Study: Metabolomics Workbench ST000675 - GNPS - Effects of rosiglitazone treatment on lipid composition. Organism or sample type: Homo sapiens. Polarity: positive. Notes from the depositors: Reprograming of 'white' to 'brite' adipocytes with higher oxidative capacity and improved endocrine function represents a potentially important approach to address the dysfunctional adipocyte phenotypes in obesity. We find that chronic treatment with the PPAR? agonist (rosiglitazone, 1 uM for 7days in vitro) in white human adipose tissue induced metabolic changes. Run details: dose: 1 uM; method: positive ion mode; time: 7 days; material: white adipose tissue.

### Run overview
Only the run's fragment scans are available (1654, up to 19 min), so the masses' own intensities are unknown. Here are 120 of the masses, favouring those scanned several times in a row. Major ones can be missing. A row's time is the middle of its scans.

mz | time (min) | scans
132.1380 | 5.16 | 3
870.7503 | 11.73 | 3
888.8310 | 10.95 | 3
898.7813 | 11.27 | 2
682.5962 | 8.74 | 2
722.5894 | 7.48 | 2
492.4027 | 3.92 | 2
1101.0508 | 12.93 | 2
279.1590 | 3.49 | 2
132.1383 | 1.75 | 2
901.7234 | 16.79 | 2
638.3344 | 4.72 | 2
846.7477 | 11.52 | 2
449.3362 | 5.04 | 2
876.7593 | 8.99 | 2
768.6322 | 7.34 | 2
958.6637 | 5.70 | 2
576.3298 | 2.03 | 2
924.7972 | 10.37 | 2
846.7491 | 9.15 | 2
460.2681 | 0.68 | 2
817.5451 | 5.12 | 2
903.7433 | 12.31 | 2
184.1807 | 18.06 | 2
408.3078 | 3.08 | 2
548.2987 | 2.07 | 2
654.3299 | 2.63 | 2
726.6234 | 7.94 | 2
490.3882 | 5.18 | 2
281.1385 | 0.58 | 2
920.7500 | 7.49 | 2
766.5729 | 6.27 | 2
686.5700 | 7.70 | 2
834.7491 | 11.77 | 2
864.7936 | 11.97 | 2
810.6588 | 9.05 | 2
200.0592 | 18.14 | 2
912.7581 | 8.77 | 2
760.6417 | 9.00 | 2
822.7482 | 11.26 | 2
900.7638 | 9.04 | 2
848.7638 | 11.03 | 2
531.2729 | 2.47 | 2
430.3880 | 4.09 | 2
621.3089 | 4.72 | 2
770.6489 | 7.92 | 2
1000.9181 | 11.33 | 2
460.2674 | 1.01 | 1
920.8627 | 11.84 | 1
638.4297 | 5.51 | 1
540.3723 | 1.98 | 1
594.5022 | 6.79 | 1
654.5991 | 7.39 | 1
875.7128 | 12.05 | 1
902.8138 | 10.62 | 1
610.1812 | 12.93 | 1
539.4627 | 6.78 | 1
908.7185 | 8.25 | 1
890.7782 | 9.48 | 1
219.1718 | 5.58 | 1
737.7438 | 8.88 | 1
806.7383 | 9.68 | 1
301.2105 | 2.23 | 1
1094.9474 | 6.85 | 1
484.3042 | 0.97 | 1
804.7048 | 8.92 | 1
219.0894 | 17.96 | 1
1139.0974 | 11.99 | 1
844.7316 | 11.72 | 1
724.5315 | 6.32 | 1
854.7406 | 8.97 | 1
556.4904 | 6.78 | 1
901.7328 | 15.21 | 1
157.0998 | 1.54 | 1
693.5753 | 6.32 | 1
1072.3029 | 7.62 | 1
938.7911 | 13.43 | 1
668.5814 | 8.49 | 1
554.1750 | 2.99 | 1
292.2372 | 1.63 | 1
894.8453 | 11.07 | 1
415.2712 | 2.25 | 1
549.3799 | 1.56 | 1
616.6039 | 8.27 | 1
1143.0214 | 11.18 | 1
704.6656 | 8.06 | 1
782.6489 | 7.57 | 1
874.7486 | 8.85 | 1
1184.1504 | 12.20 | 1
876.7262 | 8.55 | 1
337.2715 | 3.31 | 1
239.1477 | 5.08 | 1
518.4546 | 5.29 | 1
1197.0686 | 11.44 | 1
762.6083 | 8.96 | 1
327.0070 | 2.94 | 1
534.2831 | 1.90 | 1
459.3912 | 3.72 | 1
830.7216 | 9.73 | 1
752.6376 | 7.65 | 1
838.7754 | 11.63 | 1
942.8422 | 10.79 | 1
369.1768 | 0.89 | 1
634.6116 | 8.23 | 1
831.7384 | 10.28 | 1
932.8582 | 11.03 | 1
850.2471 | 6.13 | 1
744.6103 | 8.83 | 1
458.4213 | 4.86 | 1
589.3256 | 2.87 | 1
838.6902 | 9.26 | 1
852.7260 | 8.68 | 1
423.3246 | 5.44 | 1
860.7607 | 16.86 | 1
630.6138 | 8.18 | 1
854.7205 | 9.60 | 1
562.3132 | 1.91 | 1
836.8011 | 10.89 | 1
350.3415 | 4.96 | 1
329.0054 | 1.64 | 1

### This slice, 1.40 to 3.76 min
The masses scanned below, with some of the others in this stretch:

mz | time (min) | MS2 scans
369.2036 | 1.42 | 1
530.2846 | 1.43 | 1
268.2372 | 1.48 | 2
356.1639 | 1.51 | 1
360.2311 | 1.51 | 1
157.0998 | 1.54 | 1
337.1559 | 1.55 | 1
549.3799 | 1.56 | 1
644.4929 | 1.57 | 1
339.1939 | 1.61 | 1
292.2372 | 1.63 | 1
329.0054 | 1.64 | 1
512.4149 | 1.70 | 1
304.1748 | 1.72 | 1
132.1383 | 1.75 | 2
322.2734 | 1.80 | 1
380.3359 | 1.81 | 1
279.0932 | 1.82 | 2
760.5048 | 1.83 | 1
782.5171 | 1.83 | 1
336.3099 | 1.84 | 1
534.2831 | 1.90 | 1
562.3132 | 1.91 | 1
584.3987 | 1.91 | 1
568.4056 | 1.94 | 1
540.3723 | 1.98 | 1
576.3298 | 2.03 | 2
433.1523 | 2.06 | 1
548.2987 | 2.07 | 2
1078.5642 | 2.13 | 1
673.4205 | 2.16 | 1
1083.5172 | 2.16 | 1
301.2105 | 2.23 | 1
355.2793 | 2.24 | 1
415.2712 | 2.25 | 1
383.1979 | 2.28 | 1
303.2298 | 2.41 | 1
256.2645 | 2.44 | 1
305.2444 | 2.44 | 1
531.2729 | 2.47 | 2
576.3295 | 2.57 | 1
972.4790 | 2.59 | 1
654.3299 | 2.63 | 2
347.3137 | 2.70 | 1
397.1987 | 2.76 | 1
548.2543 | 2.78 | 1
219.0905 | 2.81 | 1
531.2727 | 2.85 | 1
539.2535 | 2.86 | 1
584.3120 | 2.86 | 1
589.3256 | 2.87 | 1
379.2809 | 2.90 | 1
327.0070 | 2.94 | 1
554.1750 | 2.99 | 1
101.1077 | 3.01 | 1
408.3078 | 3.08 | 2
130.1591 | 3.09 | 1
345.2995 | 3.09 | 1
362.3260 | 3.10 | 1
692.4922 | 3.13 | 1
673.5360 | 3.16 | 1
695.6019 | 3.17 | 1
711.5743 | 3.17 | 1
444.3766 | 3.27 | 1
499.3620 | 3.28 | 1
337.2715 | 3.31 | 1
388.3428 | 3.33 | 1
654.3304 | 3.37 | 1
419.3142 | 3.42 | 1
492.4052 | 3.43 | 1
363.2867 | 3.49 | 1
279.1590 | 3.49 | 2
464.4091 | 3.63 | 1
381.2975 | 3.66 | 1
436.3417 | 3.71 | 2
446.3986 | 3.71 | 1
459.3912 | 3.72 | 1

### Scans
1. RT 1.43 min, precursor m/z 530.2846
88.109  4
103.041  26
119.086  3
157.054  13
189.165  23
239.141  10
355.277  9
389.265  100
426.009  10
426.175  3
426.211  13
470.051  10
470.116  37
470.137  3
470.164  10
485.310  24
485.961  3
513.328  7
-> Tentative composition C26H45NO8P+.
Peak assignments: 189.165 C14H21+ | 239.141 C10H24O4P+

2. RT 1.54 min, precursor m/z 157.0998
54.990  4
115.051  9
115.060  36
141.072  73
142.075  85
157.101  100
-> Tentative composition C12H13+.

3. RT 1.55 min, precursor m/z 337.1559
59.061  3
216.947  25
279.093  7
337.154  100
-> Tentative composition C23H22NaO+. This ion alone may not settle the call.

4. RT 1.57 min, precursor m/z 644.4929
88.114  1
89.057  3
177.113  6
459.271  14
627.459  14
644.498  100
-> Composition C32H70NO11+; not identified further. A better scan would help confirm this.

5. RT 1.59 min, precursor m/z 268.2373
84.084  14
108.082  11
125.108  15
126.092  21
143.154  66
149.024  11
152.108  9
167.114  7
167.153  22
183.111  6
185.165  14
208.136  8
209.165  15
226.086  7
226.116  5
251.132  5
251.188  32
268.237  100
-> Precursor loses C3H9N to 209.165. Fragments with one fitting formula: 143.154 C8H19N2+, 125.108 C7H13N2+.

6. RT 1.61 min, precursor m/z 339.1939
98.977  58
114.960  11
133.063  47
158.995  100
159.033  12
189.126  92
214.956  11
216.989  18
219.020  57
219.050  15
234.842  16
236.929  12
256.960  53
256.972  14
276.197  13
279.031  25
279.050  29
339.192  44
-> Composition C22H27O3+; not identified further. A better scan would help confirm this. Some main peaks are unassigned, so the spectrum may be mixed.

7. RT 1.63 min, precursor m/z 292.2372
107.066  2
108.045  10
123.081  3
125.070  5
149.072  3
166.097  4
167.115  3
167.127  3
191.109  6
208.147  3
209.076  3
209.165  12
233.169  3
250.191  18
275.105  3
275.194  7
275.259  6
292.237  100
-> Precursor loses C3H6 to 250.191. Candidate ion formulas, none certain: C17H30N3O+, score 0.17.

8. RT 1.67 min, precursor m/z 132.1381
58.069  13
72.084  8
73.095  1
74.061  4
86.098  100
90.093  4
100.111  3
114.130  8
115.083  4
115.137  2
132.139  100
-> Composition C7H18NO+; not identified further. A better scan would help confirm this. Some main peaks are unassigned, so the spectrum may be mixed.

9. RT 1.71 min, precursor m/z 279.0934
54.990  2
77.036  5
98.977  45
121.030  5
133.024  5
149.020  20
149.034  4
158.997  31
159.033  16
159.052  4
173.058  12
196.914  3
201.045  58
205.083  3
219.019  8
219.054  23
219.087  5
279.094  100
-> Likely Triphenylphosphine oxide, O=P(c1ccccc1)(c1ccccc1)c1ccccc1 or a close isomer (C18H15OP, [M+H]+).

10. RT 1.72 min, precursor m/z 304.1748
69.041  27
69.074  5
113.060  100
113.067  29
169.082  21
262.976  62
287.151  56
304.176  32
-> [M+NH4]+ of C14H22O6; best candidate, uncertain: C=C(C)C(=O)OCCOCCOCCOC(=O)C(=C)C. Confidence 0.59.
Peak assignments: 113.060 C6H9O2+ | 287.151 C14H23O6+ (NH3 lost) | 304.176 C14H26NO6+ (precursor)

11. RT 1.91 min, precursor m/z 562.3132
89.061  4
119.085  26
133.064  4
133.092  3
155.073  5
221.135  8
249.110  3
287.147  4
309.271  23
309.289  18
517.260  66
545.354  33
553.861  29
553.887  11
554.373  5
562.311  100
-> Precursor loses C2H7N to 517.260. Fragments with one fitting formula: 89.061 C4H9O2+.

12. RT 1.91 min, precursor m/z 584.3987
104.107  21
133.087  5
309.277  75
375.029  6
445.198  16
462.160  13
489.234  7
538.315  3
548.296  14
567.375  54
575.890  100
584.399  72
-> Precursor loses NH3 to 567.375. Fragments with one fitting formula: 104.107 C5H14NO+. Possible markers: 104.107 (choline).

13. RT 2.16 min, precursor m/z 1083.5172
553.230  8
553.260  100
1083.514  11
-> Tentative composition C66H76NaO12+. This ion alone may not settle the call. Some main peaks are unassigned, so the spectrum may be mixed.

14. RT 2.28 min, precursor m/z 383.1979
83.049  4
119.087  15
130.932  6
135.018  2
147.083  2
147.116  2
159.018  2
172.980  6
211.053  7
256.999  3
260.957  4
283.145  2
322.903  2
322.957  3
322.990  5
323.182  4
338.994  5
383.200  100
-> Fragments with one fitting formula: 119.087 C9H11+.

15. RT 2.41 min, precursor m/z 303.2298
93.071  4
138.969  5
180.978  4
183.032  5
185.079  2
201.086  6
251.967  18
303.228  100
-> Tentative composition C18H32NaO2+. This ion alone may not settle the call.

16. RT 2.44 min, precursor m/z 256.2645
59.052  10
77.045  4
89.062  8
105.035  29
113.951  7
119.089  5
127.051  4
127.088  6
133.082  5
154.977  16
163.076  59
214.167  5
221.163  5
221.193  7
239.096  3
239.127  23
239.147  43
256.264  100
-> Tentative composition C16H34NO+. This spectrum alone may not be enough to confirm it.

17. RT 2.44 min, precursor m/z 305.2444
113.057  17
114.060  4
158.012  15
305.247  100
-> Tentative composition C18H34NaO2+. This ion alone may not settle the call.

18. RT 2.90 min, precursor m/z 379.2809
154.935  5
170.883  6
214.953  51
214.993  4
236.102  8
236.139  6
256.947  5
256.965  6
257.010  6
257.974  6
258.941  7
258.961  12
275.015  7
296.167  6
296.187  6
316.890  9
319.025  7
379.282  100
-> Tentative composition C21H40NaO4+. This ion alone may not settle the call.

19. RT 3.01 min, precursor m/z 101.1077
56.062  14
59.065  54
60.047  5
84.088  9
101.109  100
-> Tentative composition C5H13N2+. May be an in-source fragment.

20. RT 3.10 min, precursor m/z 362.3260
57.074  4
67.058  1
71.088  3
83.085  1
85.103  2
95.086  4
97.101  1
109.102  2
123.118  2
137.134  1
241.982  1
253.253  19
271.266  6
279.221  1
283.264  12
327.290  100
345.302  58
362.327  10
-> Probably MG 17:0, C20H40O4, as [M+NH4]+. Confidence 0.83.
Peak assignments: 253.253 C17H33O+ | 271.266 C17H35O2+ (C3H9NO2 lost) | 283.264 C18H35O2+ | 327.290 C20H39O3+ (H2O + NH3 lost) | 345.302 C20H41O4+ (NH3 lost) | 362.327 C20H44NO4+ (precursor)

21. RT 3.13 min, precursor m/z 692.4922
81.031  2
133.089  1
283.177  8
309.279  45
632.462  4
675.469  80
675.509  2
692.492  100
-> Precursor loses NH3 to 675.469.

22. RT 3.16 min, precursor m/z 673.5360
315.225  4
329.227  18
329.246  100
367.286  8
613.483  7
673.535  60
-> Candidate ion formulas, none certain: C42H73O6+, score 0.69. If right, neutral C42H72O6, [M+H]+. If C42H73O6+: assigned product ions: 613.483 C39H65O5+, 367.286 C22H39O4+, 329.246 C22H33O2+, 329.227 C25H29+.

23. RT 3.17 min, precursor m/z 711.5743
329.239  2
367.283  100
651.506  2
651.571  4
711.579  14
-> Elutes with scan 20, and the two masses fit one molecule, C20H40O4, as [M+NH4]+ there and [2M+Na]+ here. Tentatively the lipid MG 17:0 (C20H40O4, [2M+Na]+). This ion alone may not settle the call. Confidence 0.70.

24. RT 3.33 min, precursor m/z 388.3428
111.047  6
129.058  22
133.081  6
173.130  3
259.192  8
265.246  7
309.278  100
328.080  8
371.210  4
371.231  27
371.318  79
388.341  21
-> Tentatively 2-(2-hydroxyethoxy)ethyl (Z)-octadec-9-enoate, CCCCCCCCC=CCCCCCCCC(=O)OCCOCCO or a related isomer (C22H42O4, [M+NH4]+). Confidence 0.58. Likely class: Fatty Acyls.
Peak assignments: 259.192 C14H27O4+ | 309.278 C20H37O2+ | 371.318 C22H43O4+ (NH3 lost) | 388.341 C22H46NO4+ (precursor)

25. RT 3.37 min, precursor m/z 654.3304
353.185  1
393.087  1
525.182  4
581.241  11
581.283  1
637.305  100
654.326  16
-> Precursor loses NH3 to 637.305. Candidate ion formulas, none certain: C29H52NO15+, score 0.51; C42H44N3O4+, score 0.12. If right, neutral C29H48O15, [M+NH4]+. If C29H52NO15+: peaks explained: 637.305 C29H49O15+, 581.241 C25H41O15+, 525.182 C21H33O15+.

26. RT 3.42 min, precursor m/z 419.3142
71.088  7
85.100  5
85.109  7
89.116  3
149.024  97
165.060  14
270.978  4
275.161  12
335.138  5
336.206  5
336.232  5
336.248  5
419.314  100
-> Ion C26H43O4+, likely [M+H]+ of C26H42O4; structure open. Confidence 0.81. Likely class: Benzene and substituted derivatives.
Chance of each structure for C26H42O4 [M+H]+: Diisononyl phthalate, CC(C)CCCCCCOC(=O)c1ccccc1C(=O)OCCCCCCC(C)C: 9% | Octyl decyl phthalate, CCCCCCCCCCOC(=O)c1ccccc1C(=O)OCCCCCCCC: 4% | 2-(15-methylheptadecoxycarbonyl)benzoic acid, CCC(C)CCCCCCCCCCCCCCOC(=O)c1ccccc1C(=O)O: 3% | none of these: 84%
Peak assignments: 85.100 C6H13+ | 149.024 C8H5O3+ | 419.314 C26H43O4+ (precursor)

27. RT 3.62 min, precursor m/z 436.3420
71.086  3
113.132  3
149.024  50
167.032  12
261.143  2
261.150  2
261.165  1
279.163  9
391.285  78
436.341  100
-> Ion C26H46NO4+, likely [M+NH4]+ of C26H42O4; structure open. Confidence 0.94. Likely class: Benzene and substituted derivatives.
Peak assignments: 113.132 C8H17+ | 149.024 C8H5O3+ | 391.285 C24H39O4+ (C2H7N lost) | 436.341 C26H46NO4+ (precursor)

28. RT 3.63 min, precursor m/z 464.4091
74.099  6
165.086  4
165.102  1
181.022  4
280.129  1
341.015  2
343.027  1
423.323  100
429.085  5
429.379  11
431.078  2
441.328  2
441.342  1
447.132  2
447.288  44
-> Tentative composition C29H54NO3+. A better scan would help confirm this. Some main peaks are unassigned, so the spectrum may be mixed.

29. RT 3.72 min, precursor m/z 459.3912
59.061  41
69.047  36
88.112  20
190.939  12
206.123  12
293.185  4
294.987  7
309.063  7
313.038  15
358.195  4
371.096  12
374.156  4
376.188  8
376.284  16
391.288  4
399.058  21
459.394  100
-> Fragments with one fitting formula: 88.112 C5H14N+, 59.061 C2H7N2+.

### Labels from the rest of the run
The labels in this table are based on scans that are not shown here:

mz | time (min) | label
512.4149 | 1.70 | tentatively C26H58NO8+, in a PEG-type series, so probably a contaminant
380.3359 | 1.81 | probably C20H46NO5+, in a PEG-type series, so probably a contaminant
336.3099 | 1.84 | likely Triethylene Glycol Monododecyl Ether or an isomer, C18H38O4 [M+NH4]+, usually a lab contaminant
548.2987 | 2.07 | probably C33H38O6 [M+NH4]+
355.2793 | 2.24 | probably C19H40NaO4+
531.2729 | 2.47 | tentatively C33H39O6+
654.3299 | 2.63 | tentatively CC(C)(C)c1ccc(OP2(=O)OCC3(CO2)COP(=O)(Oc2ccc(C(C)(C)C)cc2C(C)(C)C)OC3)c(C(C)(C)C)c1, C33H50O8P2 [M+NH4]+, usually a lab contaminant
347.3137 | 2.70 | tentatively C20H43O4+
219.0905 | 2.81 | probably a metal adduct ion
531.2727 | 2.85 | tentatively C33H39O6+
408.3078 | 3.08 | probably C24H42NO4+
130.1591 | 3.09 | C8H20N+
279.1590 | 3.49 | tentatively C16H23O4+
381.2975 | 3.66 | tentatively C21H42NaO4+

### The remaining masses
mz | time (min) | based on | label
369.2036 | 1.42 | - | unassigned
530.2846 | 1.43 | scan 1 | tentatively C26H45NO8P+
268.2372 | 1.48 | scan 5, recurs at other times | unassigned (perhaps background, or a peak's tail)
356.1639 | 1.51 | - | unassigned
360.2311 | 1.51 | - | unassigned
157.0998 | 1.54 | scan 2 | tentatively C12H13+
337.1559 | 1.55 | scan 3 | tentatively C23H22NaO+
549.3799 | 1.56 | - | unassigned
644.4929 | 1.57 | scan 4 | probably C32H70NO11+
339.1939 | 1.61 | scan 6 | probably C22H27O3+ (the spectrum may be mixed)
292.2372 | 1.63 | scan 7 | unassigned
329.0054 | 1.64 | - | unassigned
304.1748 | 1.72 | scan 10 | tentatively C=C(C)C(=O)OCCOCCOCCOC(=O)C(=C)C, C14H22O6 [M+NH4]+, usually a lab contaminant
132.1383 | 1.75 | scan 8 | probably C7H18NO+ (the spectrum may be mixed)
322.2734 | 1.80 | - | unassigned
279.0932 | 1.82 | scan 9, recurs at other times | likely Triphenylphosphine oxide or an isomer, C18H15OP [M+H]+, usually a lab contaminant (perhaps background, or a peak's tail)
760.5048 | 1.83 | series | likely an ethoxylated polymer, one of a series with steps of C2H4O
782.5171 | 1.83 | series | likely an ethoxylated polymer, one of a series with steps of C2H4O
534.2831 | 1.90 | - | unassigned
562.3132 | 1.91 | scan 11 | unassigned
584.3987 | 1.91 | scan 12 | unassigned
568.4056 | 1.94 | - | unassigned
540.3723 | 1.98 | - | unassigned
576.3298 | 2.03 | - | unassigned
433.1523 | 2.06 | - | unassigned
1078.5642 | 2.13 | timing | probably [2M+NH4]+ of the molecule that gives 548.2987 (C33H38O6)
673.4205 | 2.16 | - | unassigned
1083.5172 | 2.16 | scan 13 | tentatively C66H76NaO12+ (the spectrum may be mixed)
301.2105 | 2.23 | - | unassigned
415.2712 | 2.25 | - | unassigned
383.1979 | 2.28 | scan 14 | unassigned
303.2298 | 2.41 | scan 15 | tentatively C18H32NaO2+
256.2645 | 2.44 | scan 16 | tentatively C16H34NO+
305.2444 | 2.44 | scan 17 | tentatively C18H34NaO2+
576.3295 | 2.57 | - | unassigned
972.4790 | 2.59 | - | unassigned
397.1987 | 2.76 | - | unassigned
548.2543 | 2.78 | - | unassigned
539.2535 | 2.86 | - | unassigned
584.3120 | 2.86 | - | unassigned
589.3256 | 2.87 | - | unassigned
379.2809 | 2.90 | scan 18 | tentatively C21H40NaO4+
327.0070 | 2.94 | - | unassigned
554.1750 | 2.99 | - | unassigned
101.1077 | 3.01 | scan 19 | tentatively C5H13N2+
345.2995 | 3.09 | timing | probably [M+H]+ of the molecule that gives 362.3260 (likely MG 17:0)
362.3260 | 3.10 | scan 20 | likely MG 17:0, C20H40O4 [M+NH4]+
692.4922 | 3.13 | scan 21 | unassigned
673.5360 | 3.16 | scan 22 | unassigned
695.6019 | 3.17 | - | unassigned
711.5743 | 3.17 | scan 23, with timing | probably [2M+Na]+ of the molecule that gives 362.3260 (likely MG 17:0)
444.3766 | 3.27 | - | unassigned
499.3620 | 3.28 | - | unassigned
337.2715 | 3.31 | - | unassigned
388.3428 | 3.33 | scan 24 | tentatively 2-(2-hydroxyethoxy)ethyl (Z)-octadec-9-enoate or an isomer, C22H42O4 [M+NH4]+, usually a lab contaminant
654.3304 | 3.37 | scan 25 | unassigned
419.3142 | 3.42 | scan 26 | probably C26H42O4 [M+H]+
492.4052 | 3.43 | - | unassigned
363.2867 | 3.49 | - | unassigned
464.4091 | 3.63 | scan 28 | tentatively C29H54NO3+ (the spectrum may be mixed)
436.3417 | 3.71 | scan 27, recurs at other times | probably C26H42O4 [M+NH4]+ (perhaps background, or a peak's tail)
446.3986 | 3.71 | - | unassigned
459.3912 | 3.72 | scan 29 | unassigned

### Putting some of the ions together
- At 2.07 min, 2 masses probably come from one molecule, C33H38O6: 548.2987 [M+NH4]+ and 1078.5642 [2M+NH4]+.
- At 3.10 min, 3 masses probably come from one molecule, likely MG 17:0 (C20H40O4): 362.3260 [M+NH4]+, 345.2995 [M+H]+ and 711.5743 [2M+Na]+.